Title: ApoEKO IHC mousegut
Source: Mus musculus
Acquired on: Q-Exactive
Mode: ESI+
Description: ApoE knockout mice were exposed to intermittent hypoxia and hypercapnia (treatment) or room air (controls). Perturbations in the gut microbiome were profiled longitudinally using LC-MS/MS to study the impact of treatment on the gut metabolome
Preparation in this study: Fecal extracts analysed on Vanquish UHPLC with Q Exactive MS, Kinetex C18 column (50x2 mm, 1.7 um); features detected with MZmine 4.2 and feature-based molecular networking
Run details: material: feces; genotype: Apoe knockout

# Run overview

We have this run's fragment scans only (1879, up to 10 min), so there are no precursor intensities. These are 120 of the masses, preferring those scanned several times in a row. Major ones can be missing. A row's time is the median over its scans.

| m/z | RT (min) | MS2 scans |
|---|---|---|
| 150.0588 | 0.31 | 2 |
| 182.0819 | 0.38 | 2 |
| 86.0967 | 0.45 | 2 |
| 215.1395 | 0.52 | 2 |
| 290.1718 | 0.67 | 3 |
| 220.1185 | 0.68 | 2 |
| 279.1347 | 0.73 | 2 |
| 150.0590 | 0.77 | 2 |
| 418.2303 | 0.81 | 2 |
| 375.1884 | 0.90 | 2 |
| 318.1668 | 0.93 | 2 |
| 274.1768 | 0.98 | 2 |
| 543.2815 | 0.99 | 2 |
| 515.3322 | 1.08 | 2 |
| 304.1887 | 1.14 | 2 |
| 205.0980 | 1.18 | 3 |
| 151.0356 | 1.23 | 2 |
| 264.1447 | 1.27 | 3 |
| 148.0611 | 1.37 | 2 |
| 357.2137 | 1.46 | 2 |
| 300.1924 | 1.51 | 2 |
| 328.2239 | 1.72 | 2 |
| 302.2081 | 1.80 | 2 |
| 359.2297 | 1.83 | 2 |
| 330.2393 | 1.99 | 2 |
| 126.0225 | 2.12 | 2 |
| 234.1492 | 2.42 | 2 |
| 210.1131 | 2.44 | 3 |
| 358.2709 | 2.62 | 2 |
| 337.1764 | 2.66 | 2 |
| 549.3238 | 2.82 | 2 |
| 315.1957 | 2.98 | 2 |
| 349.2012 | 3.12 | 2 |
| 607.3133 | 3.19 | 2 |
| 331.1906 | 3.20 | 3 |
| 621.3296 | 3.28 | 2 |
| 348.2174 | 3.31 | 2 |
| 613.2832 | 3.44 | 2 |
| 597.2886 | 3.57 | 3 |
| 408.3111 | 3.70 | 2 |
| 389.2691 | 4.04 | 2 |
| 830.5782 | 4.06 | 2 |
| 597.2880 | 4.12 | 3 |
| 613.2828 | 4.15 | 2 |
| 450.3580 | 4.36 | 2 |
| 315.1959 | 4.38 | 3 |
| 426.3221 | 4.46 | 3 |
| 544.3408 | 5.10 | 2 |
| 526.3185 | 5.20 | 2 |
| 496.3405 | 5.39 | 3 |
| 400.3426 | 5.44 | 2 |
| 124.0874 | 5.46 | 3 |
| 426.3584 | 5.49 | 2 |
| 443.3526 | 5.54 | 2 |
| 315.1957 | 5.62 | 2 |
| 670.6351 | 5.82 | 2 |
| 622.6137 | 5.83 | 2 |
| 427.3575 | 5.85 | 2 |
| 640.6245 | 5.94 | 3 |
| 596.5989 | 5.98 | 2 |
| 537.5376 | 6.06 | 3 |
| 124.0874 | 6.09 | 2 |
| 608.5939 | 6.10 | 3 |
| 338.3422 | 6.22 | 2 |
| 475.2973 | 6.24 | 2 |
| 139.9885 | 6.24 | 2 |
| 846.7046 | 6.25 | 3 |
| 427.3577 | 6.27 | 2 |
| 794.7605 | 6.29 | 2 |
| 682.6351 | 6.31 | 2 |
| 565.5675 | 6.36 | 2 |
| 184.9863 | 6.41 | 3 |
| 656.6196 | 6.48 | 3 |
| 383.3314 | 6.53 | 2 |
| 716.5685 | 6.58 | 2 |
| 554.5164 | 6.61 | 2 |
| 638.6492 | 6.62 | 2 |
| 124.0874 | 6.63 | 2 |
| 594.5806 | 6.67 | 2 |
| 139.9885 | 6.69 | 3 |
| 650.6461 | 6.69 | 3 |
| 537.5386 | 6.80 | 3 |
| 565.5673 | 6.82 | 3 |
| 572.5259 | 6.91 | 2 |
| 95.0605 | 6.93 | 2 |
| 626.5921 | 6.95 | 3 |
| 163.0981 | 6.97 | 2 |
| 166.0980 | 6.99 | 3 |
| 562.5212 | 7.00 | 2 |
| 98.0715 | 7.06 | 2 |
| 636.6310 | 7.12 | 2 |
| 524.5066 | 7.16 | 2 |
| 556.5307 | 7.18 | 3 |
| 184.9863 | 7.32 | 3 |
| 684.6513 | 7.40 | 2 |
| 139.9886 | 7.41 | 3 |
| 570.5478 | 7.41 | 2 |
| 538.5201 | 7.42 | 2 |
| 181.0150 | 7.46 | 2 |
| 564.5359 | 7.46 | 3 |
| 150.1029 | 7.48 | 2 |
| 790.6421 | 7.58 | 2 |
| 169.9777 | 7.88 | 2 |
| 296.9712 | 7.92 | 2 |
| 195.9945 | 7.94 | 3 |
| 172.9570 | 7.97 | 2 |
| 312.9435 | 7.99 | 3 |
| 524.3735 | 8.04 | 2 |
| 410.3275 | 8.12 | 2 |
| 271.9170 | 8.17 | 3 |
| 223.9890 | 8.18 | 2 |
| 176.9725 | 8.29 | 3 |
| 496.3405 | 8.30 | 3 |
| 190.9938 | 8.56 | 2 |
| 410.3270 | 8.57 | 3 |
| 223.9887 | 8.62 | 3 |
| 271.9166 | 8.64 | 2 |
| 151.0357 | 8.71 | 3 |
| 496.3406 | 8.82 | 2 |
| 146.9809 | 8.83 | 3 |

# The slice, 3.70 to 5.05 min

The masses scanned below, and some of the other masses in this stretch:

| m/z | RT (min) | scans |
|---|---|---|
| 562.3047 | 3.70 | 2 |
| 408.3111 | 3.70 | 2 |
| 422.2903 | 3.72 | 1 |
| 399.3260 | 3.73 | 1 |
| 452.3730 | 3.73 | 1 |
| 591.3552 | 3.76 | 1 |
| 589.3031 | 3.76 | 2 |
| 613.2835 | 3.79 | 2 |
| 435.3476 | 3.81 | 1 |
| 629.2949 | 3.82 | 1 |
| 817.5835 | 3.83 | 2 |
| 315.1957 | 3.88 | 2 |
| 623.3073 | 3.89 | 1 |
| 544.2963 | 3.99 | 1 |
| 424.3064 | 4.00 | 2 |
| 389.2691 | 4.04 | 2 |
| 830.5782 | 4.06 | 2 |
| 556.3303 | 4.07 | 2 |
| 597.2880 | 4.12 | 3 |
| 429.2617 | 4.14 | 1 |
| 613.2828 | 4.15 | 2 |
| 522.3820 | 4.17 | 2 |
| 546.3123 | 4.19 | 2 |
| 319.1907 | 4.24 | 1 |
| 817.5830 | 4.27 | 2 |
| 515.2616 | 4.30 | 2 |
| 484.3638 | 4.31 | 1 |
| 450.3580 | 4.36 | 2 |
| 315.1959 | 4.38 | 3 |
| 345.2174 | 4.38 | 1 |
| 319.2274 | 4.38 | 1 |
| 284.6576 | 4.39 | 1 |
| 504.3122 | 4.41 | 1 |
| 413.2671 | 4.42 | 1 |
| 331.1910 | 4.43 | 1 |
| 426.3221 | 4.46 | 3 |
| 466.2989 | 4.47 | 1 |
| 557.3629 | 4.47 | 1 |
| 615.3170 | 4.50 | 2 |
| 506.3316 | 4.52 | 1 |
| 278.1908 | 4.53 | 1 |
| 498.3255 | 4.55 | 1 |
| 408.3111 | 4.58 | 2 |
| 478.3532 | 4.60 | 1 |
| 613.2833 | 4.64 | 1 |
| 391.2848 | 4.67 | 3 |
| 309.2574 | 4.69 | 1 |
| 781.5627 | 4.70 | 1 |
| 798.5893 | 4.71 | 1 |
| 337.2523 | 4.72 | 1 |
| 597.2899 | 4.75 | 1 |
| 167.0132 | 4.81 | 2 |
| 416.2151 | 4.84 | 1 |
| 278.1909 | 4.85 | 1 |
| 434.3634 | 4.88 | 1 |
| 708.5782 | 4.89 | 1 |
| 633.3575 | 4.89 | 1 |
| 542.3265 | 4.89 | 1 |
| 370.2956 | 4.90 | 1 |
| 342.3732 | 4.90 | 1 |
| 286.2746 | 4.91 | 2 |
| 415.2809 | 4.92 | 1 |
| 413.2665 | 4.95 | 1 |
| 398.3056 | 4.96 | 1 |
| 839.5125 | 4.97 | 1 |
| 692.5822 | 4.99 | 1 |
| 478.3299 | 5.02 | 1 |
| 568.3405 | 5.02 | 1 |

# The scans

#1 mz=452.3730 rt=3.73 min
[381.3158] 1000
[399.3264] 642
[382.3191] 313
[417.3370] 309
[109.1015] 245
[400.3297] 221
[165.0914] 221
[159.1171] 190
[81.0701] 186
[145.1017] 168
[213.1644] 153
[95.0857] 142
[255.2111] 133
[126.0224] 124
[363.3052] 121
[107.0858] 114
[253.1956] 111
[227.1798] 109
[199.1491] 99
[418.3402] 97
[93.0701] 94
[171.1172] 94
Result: Ion C27H50NO4+, likely [M+NH4]+ of C27H46O4; structure open. Estimated probability 0.97. Class: Steroids and steroid derivatives.
Possible structures for C27H46O4 [M+NH4]+ (probability): 3alpha,7alpha,12alpha-trihydroxy-5beta-cholestan-26-al, CC(C=O)CCCC(C)C1CCC2C3C(O)CC4CC(O)CCC4(C)C3CC(O)C12C (12%); 5-Cholestene-3beta,7alpha,12alpha,25-tetrol, CC(CCCC(C)(C)O)C1CCC2C3C(O)C=C4CC(O)CCC4(C)C3CC(O)C12C (4%); CC(CCC(O)C(C)(C)O)C1CCC2C3C(O)CC4CC(=O)CCC4(C)C3CCC12C (3%); something else (81%)

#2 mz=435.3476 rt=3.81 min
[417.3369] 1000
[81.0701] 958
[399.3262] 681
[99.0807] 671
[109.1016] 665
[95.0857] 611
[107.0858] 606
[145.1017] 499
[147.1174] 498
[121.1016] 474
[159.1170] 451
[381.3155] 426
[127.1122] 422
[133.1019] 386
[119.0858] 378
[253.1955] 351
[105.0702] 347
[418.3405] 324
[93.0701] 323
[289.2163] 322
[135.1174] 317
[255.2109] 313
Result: Elutes with scan 1, and together they fit one molecule, C27H46O4, as [M+NH4]+ there and [M+H]+ here. Without that clue: [M+H-H2O]+ of C27H48O5; probably Latimerol, CC(CCCC(CO)CO)C1CCC2C3C(O)CC4CC(O)CCC4(C)C3CC(O)C12C or a near isomer. Estimated probability 0.80. Class: Steroids and steroid derivatives.

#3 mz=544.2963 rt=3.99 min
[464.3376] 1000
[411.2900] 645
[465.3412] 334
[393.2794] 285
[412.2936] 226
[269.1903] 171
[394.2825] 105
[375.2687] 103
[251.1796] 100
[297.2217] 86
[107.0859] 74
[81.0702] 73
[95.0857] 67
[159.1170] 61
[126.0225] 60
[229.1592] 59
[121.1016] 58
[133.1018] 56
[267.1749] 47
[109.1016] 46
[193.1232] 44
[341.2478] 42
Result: Assigned ions: 464.3376 C27H46NO5+, 269.1903 C19H25O+, 251.1796 C19H23+. Tentative composition C27H46NO8S+. Estimated probability 0.69.

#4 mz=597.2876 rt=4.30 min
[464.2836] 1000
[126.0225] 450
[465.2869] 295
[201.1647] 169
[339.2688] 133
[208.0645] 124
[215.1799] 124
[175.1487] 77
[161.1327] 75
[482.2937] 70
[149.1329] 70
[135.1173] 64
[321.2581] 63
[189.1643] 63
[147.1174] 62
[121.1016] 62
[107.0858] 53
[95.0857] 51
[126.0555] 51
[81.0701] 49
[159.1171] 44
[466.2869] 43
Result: [M+NH4]+ of C26H45NO9S2: Taurochenodeoxycholic acid 3-sulfate, CC(CCC(=O)NCCS(=O)(=O)O)C1CCC2C3C(O)CC4CC(OS(=O)(=O)O)CCC4(C)C3CCC12C, or an isomer much like it. Estimated probability 0.91. Class: Steroids and steroid derivatives.
Possible structures for C26H45NO9S2 [M+NH4]+ (probability): Taurochenodeoxycholic acid 3-sulfate, CC(CCC(=O)NCCS(=O)(=O)O)C1CCC2C3C(O)CC4CC(OS(=O)(=O)O)CCC4(C)C3CCC12C (38%); Taurochenodeoxycholic acid 7-sulfate, CC(CCC(=O)NCCS(=O)(=O)O)C1CCC2C3C(OS(=O)(=O)O)CC4CC(O)CCC4(C)C3CCC12C (12%); taurodeoxycholic acid 3-sulfate, CC(CCC(=O)NCCS(=O)(=O)O)C1CCC2C3CCC4CC(OS(=O)(=O)O)CCC4(C)C3CC(O)C12C (9%); something else (41%)

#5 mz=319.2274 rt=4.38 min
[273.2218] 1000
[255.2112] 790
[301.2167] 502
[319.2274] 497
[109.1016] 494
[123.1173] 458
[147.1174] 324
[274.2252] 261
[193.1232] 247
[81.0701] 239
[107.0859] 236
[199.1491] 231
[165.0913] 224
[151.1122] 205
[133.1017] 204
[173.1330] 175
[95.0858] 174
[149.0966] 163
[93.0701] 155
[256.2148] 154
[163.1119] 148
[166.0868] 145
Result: Composition C20H31O3+; not identified further. Estimated probability 1.00. Class: Prenol lipids.

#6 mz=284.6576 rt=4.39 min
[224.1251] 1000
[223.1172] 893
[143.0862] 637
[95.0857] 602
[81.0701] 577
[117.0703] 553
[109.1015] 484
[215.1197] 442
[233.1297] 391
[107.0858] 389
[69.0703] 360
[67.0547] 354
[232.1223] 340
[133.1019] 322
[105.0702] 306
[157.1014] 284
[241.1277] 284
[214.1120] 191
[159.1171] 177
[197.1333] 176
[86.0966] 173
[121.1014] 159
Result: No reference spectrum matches. No formula scored well. Low-mass fragments fit 81.0701 C6H9+, 69.0703 C5H9+, 67.0547 C5H7+.

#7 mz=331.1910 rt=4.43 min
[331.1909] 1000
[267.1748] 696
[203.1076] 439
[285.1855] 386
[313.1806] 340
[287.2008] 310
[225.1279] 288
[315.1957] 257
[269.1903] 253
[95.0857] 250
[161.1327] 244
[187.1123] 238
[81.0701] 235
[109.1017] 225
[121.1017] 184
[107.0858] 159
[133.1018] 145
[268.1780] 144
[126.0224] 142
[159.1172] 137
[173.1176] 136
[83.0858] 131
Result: Composition C20H27O4+; not identified further. Estimated probability 0.99.

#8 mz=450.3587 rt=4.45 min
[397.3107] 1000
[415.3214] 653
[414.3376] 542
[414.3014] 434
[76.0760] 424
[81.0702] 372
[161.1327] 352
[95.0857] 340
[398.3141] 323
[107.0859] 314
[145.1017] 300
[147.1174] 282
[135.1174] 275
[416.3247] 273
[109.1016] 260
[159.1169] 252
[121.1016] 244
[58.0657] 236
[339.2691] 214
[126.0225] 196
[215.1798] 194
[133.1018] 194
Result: Assigned ions: 415.3214 C27H43O3+, 414.3376 C27H44NO2+, 397.3107 C27H41O2+, 161.1327 C12H17+, 81.0702 C6H9+, 76.0760 C3H10NO+. Composition C27H48NO4+; not identified further. Estimated probability 1.00. Class: Steroids and steroid derivatives.

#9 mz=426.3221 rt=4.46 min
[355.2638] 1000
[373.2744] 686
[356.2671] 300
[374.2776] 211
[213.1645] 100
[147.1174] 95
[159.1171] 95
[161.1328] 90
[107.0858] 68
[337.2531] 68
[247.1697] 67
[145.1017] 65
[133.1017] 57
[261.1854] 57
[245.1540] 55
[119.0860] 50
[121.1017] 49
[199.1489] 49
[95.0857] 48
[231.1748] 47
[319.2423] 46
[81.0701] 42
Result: [M+NH4]+ of cholic acid (C24H40O5); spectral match. CC(CCC(=O)O)C1CCC2C3C(O)CC4CC(O)CCC4(C)C3CC(O)C12C. Class: Lipids and lipid-like molecules / Steroids and steroid derivatives.

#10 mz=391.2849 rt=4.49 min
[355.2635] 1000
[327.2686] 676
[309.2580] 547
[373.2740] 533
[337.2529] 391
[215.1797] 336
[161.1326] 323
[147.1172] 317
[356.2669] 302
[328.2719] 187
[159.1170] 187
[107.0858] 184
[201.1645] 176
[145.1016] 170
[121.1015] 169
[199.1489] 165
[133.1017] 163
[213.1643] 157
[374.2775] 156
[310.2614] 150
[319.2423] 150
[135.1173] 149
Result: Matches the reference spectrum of 12-Ketolithocholic acid. Formula C24H38O4, ion [M+H]+, structure CC(CCC(=O)O)C1CCC2C3CCC4CC(O)CCC4(C)C3CC(=O)C12C.

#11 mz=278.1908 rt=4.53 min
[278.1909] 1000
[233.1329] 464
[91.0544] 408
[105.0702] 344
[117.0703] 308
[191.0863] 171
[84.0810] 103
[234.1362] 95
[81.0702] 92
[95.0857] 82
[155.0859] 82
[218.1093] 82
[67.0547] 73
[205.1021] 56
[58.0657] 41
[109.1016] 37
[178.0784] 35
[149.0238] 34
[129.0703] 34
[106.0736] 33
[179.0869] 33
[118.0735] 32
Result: The precursor loses C2H7N (dimethylamine or ethylamine) to 233.1329. Marker ions: 91.0544 benzyl/tropylium. Formula C20H23N, ion [M+H]+. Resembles Amitriptyline (c1cccc2c1C(=CCCN(C)C)c1ccccc1CC2) but not peak for peak; possibly an isomer.

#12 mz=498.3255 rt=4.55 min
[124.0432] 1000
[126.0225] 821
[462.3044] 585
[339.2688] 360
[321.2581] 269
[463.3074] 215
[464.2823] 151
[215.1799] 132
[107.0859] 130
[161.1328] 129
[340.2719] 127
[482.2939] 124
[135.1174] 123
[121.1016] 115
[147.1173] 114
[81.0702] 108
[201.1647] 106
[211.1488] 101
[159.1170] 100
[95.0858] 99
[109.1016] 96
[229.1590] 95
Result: Peaks explained: 126.0225 C2H8NO3S+, 124.0432 C3H10NO2S+. Ion C27H48NO5S+, likely [M+H]+ of C27H47NO5S; structure open. Estimated probability 0.88. Class: Steroids and steroid derivatives.
Possible structures for C27H47NO5S [M+H]+ (probability): CC(CCC(=O)NCCS(C)(=O)=O)C1CCC2C3CCC4CC(O)CCC4(C)C3CC(O)C12C (16%); CC(CCC(=O)NCCS(=O)(=O)O)C1CCC2C1(C)CCC1C3(C)CCCCC3CC(O)C12C (4%); CC(CCC(=O)NCCS(C)(=O)=O)C1CCC2C3C(O)CC4CC(O)CCC4(C)C3CCC12C (4%); CC1CCC2(C)C(C1)CC(O)C1C2CCC2(C)C(C(C)CCC(=O)NCCS(=O)(=O)O)CCC12 (4%); something else (72%)

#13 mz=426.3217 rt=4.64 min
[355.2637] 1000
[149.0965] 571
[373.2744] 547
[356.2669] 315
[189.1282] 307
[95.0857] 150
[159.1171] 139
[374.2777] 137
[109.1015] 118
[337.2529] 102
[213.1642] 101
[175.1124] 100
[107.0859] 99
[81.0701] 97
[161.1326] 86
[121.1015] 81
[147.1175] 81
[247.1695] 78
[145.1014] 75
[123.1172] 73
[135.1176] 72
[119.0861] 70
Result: C24H40O5, [M+NH4]+: cholic acid or an isomer (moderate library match). CC(CCC(=O)O)C1CCC2C3C(O)CC4CC(O)CCC4(C)C3CC(O)C12C

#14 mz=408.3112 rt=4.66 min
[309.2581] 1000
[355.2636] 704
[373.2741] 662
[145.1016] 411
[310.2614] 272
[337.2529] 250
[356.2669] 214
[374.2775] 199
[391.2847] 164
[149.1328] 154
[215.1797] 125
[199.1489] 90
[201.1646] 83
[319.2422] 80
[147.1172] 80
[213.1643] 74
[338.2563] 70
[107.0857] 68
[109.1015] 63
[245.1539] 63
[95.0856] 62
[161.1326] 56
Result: Tentative: 12-Ketolithocholic acid (C24H38O4, [M+NH4]+), CC(CCC(=O)O)C1CCC2C3CCC4CC(O)CCC4(C)C3CC(=O)C12C, or a close isomer. Belongs to Lipids and lipid-like molecules > Steroids and steroid derivatives.

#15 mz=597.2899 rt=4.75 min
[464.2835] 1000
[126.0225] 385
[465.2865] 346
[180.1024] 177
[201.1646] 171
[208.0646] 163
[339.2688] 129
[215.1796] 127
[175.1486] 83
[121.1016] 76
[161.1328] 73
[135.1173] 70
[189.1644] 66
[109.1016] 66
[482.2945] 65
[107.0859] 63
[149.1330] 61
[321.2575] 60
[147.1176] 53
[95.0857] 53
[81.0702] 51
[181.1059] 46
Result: Assigned product ions: 208.0646 C7H14NO4S+, 201.1646 C15H21+, 180.1024 C10H14NO2+, 126.0225 C2H8NO3S+. [M+NH4]+ of C26H45NO9S2: Taurochenodeoxycholic acid 3-sulfate, CC(CCC(=O)NCCS(=O)(=O)O)C1CCC2C3C(O)CC4CC(OS(=O)(=O)O)CCC4(C)C3CCC12C, or an isomer much like it. Estimated probability 0.90. Class: Steroids and steroid derivatives.
Possible structures for C26H45NO9S2 [M+NH4]+ (probability): Taurochenodeoxycholic acid 3-sulfate, CC(CCC(=O)NCCS(=O)(=O)O)C1CCC2C3C(O)CC4CC(OS(=O)(=O)O)CCC4(C)C3CCC12C (38%); Taurochenodeoxycholic acid 7-sulfate, CC(CCC(=O)NCCS(=O)(=O)O)C1CCC2C3C(OS(=O)(=O)O)CC4CC(O)CCC4(C)C3CCC12C (12%); taurodeoxycholic acid 3-sulfate, CC(CCC(=O)NCCS(=O)(=O)O)C1CCC2C3CCC4CC(OS(=O)(=O)O)CCC4(C)C3CC(O)C12C (9%); something else (41%)

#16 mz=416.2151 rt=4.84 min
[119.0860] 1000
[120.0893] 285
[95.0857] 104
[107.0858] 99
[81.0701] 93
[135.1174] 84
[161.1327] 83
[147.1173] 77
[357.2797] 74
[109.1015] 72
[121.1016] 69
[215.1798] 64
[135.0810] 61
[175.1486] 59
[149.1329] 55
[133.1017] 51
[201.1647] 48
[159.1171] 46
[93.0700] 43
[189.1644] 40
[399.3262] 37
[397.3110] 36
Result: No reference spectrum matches. No formula scored well. Low-mass fragments fit 135.1174 C10H15+, 119.0860 C9H11+, 107.0858 C8H11+, 95.0857 C7H11+, 81.0701 C6H9+.

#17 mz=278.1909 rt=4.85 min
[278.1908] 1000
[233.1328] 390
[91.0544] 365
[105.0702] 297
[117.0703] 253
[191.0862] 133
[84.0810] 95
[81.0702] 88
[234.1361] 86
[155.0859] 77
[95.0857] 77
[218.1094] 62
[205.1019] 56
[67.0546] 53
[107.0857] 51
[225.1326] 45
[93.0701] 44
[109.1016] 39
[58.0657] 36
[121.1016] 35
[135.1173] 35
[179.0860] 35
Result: Assigned product ions: 233.1328 C18H17+, 191.0862 C15H11+, 117.0703 C9H9+, 105.0702 C8H9+, 91.0544 C7H7+, 84.0810 C5H10N+. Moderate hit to Amitriptyline, CN(C)CCC=C1c2ccccc2CCc2ccccc21; C20H23N as [M+H]+. The formula is firmer than the structure.

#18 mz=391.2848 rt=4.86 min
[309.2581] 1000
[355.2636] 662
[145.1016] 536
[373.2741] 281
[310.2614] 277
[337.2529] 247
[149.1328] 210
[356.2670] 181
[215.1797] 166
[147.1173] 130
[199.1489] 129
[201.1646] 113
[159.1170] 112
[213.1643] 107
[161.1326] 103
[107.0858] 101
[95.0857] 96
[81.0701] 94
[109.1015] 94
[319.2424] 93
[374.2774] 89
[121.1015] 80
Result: Losses: H4O2 (two waters) to 355.2636. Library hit: 12-Ketolithocholic acid; C24H38O4; [M+H]+; CC(CCC(=O)O)C1CCC2C3CCC4CC(O)CCC4(C)C3CC(=O)C12C.

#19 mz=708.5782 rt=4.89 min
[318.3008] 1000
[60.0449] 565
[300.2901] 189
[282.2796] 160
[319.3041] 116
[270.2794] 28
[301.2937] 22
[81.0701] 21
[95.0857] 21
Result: Assigned product ions: 318.3008 C18H40NO3+, 300.2901 C18H38NO2+, 60.0449 C2H6NO+. Tentative composition C42H78NO7+. Estimated probability 0.62.
Possible structures for C42H77NO7 [M+H]+ (probability): CCCCCCCCCCCCCCC(O)C(O)C(CO)NC(=O)CCC(C)C1CCC2C3C(O)CC4CC(O)CCC4(C)C3CC(O)C12C (in silico) (11%); CCCCCCCCCCCCCCC(O)C(O)C(CO)NC(=O)CCC(C)C1CCC2C3C(O)C(O)C4CC(O)CCC4(C)C3CCC12C (in silico) (5%); something else (84%)

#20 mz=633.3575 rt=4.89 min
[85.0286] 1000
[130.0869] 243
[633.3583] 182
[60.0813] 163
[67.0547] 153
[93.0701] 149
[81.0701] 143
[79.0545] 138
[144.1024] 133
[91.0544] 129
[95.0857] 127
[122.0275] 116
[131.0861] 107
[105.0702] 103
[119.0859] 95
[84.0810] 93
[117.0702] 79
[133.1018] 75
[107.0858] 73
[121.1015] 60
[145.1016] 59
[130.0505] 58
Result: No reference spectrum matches. Ranked ion formulas (unconfirmed): C34H53N2O7S+, score 0.29. Low-mass fragments fit 130.0869 C6H12NO2+, 93.0701 C7H9+, 85.0286 C4H5O2+, 67.0547 C5H7+, 60.0813 C3H10N+. Often a marker: 85.0286 (the acylcarnitine marker); isomers are possible.

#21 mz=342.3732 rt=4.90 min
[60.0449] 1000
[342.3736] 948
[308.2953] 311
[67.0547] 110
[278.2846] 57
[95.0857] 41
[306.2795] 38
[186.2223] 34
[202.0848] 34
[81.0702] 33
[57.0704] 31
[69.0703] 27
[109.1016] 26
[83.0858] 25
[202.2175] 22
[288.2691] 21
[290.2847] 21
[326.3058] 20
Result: Ion C22H48NO+, likely [M]+ of C22H48NO; structure open. Estimated probability 0.80.
Possible structures for C22H48NO [M]+ (probability): CCCCCCCCCC[N+](C)(C)CCCCCCCCCCO (in silico) (19%); something else (81%)

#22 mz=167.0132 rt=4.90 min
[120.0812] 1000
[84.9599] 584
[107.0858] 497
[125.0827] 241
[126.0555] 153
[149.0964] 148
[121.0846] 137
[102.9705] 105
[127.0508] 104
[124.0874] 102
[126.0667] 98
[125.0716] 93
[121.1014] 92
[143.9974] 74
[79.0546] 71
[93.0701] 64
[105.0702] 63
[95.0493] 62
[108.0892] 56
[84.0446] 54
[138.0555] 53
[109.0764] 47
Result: Reads as calcium adduct ion (CaC5H7N2O2+). A better scan would help confirm this. Estimated probability 0.84.

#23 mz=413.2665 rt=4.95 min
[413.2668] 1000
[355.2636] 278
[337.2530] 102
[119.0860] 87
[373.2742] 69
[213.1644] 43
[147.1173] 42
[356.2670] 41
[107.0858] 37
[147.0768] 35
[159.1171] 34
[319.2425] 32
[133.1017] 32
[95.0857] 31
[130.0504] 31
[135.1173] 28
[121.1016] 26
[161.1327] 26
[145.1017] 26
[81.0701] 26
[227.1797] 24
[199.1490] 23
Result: Assigned ions: 355.2636 C24H35O2+, 337.2530 C24H33O+. Ion C24H38NaO4+, likely [M+Na]+ of C24H38O4; structure open. Estimated probability 0.96. Class: Steroids and steroid derivatives.
Possible structures for C24H38O4 [M+Na]+ (probability): Apocholic acid, CC(CCC(=O)O)C1CCC2=C3CCC4CC(O)CCC4(C)C3CC(O)C21C (21%); 3a,7k-chenodeoxy-cholic-acid, CC(CCC(=O)O)C1CCC2C3C(=O)CC4CC(O)CCC4(C)C3CCC12C (19%); 6beta-Hydroxy-3-oxo-5beta-cholan-24-oic Acid, CC(CCC(=O)O)C1CCC2C3CC(O)C4CC(=O)CCC4(C)C3CCC12C (6%); 3beta-Hydroxy-11-oxo-5beta-cholan-24-oic Acid, CC(CCC(=O)O)C1CCC2C3CCC4CC(O)CCC4(C)C3C(=O)CC12C (6%); something else (48%)

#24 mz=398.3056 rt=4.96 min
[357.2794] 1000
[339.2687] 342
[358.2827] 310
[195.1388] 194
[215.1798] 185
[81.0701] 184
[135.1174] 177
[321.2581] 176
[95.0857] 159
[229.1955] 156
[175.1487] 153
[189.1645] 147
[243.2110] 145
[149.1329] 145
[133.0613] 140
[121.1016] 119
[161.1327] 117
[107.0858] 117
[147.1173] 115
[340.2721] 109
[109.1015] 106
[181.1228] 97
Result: Fragment formulas: 357.2794 C24H37O2+, 339.2687 C24H35O+, 195.1388 C12H19O2+. Tentative composition C26H40NO2+. Estimated probability 0.65.
Possible structures for C26H43NO4 [M+H-2H2O]+ (probability): CC(=O)NC1CC2CC(O)CCC2(C)C2CCC3(C)C(C(C)CCC(=O)O)CCC3C12 (10%); CC(=O)NC1CCC2(C)C(C1)CC(O)C1C2CCC2(C)C(C(C)CCC(=O)O)CCC12 (in silico) (7%); something else (83%)

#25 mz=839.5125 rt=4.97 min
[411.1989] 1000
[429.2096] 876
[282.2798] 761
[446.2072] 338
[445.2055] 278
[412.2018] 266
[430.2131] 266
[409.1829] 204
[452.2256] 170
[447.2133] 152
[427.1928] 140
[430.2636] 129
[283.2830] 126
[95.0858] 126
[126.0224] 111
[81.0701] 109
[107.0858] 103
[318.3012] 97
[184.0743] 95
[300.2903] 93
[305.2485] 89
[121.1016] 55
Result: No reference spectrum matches. No formula scored well. Low-mass fragments fit 121.1016 C9H13+, 107.0858 C8H11+, 95.0858 C7H11+, 81.0701 C6H9+.

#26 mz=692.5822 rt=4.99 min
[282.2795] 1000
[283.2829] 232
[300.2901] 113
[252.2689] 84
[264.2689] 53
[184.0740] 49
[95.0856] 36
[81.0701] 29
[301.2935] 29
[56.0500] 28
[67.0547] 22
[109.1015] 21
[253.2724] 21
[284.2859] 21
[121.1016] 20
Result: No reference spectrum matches. Ranked ion formulas (unconfirmed): C42H78NO6+, score 0.62. The first would be C42H74O6 as [M+NH4]+.

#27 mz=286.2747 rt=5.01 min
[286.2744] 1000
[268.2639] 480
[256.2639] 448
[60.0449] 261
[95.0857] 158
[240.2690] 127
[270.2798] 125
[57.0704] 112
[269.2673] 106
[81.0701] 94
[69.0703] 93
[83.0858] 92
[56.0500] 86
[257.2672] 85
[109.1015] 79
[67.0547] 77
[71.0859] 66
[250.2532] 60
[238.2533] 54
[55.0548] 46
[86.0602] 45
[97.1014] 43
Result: Composition C17H36NO2+; not identified further. Estimated probability 1.00.

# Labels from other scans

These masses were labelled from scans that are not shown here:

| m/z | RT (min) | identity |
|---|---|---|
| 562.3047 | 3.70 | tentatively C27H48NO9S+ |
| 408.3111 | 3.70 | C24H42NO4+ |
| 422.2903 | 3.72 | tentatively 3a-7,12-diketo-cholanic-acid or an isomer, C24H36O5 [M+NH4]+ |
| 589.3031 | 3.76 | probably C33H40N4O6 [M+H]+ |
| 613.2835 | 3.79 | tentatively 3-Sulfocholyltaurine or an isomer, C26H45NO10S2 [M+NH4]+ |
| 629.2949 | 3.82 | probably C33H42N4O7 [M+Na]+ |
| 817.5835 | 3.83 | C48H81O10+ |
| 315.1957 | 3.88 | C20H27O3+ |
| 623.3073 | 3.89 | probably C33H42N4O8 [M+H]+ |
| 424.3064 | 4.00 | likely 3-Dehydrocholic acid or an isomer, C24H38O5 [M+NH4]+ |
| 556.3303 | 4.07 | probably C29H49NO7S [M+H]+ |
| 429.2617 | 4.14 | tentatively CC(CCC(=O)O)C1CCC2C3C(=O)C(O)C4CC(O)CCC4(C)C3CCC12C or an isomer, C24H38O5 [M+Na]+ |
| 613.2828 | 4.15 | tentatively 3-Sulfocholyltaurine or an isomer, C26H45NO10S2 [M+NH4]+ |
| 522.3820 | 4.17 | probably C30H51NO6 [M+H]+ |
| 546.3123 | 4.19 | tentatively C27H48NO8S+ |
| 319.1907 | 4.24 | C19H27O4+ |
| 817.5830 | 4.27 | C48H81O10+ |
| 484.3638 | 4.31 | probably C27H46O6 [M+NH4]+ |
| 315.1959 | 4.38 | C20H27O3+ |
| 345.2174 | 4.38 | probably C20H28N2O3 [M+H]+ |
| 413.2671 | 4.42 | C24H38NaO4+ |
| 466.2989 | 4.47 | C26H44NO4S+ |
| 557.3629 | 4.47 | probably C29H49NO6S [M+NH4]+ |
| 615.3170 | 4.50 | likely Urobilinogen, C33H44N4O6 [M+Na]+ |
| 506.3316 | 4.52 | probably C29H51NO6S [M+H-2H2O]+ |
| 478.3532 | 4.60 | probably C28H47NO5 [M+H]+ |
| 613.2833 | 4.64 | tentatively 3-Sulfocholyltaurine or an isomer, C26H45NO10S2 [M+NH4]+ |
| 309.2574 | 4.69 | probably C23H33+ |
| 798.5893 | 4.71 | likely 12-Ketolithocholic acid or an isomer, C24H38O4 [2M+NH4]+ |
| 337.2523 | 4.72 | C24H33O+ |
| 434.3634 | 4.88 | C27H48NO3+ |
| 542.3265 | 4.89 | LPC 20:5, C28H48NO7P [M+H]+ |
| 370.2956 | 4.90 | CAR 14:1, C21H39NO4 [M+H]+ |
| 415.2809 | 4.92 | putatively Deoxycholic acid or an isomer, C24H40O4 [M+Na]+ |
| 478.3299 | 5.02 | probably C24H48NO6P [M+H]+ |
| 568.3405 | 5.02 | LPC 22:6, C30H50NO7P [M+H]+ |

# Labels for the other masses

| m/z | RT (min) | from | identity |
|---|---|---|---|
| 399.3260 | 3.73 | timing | probably [M+H-2H2O]+ of the molecule that gives 452.3730 (C27H46O4) |
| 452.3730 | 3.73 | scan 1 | probably C27H46O4 [M+NH4]+ |
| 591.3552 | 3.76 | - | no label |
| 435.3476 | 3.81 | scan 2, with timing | likely Latimerol or an isomer, C27H48O5 [M+H-H2O]+, though it may just be [M+H]+ of the molecule that gives 452.3730 (C27H46O4) |
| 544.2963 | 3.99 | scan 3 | tentatively C27H46NO8S+ |
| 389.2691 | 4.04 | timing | probably [M+H-H2O]+ of the molecule that gives 424.3064 (likely 3-Dehydrocholic acid or an isomer) |
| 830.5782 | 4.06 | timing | probably [2M+NH4]+ of the molecule that gives 424.3064 (likely 3-Dehydrocholic acid or an isomer) |
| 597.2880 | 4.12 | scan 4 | Taurochenodeoxycholic acid 3-sulfate or an isomer, C26H45NO9S2 [M+NH4]+ |
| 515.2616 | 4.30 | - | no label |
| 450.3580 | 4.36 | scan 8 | C27H48NO4+ |
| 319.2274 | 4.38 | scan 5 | C20H31O3+ |
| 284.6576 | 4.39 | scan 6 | no label |
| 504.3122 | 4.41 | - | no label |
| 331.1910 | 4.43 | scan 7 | C20H27O4+ |
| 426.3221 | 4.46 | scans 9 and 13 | putatively cholic acid, C24H40O5 [M+NH4]+ |
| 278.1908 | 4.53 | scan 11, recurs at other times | tentatively Amitriptyline or an isomer, C20H23N [M+H]+ (perhaps background, or a peak's tail) |
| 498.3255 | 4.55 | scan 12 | probably C27H47NO5S [M+H]+ |
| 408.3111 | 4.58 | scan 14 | tentatively 12-Ketolithocholic acid or an isomer, C24H38O4 [M+NH4]+ |
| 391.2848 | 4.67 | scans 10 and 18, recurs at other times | putatively 12-Ketolithocholic acid, C24H38O4 [M+H]+ (perhaps background, or a peak's tail) |
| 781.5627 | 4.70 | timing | probably [2M+H]+ of the molecule that gives 798.5893 (likely 12-Ketolithocholic acid or an isomer) |
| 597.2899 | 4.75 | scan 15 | Taurochenodeoxycholic acid 3-sulfate or an isomer, C26H45NO9S2 [M+NH4]+ |
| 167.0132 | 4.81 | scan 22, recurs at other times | probably a calcium adduct ion (perhaps background, or a peak's tail) |
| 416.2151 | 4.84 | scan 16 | no label |
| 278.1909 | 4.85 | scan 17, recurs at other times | tentatively Amitriptyline or an isomer, C20H23N [M+H]+ (perhaps background, or a peak's tail) |
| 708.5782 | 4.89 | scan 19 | tentatively C42H78NO7+ |
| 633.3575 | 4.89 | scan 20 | no label |
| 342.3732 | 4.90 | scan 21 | probably C22H48NO [M]+ |
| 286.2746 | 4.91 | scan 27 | C17H36NO2+ |
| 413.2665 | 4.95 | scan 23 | probably C24H38O4 [M+Na]+ |
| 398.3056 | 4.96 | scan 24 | tentatively C26H40NO2+ |
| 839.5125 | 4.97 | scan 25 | no label |
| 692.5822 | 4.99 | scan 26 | no label |

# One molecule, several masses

- At 3.73 min, 2 masses probably come from one molecule, C27H46O4: 452.3730 [M+NH4]+ and 399.3260 [M+H-2H2O]+.
- At 4.00 min, 3 masses probably come from one molecule, likely 3-Dehydrocholic acid or an isomer (C24H38O5): 424.3064 [M+NH4]+, 389.2691 [M+H-H2O]+ and 830.5782 [2M+NH4]+.
- At 4.71 min, 2 masses probably come from one molecule, likely 12-Ketolithocholic acid or an isomer (C24H38O4): 798.5893 [2M+NH4]+ and 781.5627 [2M+H]+.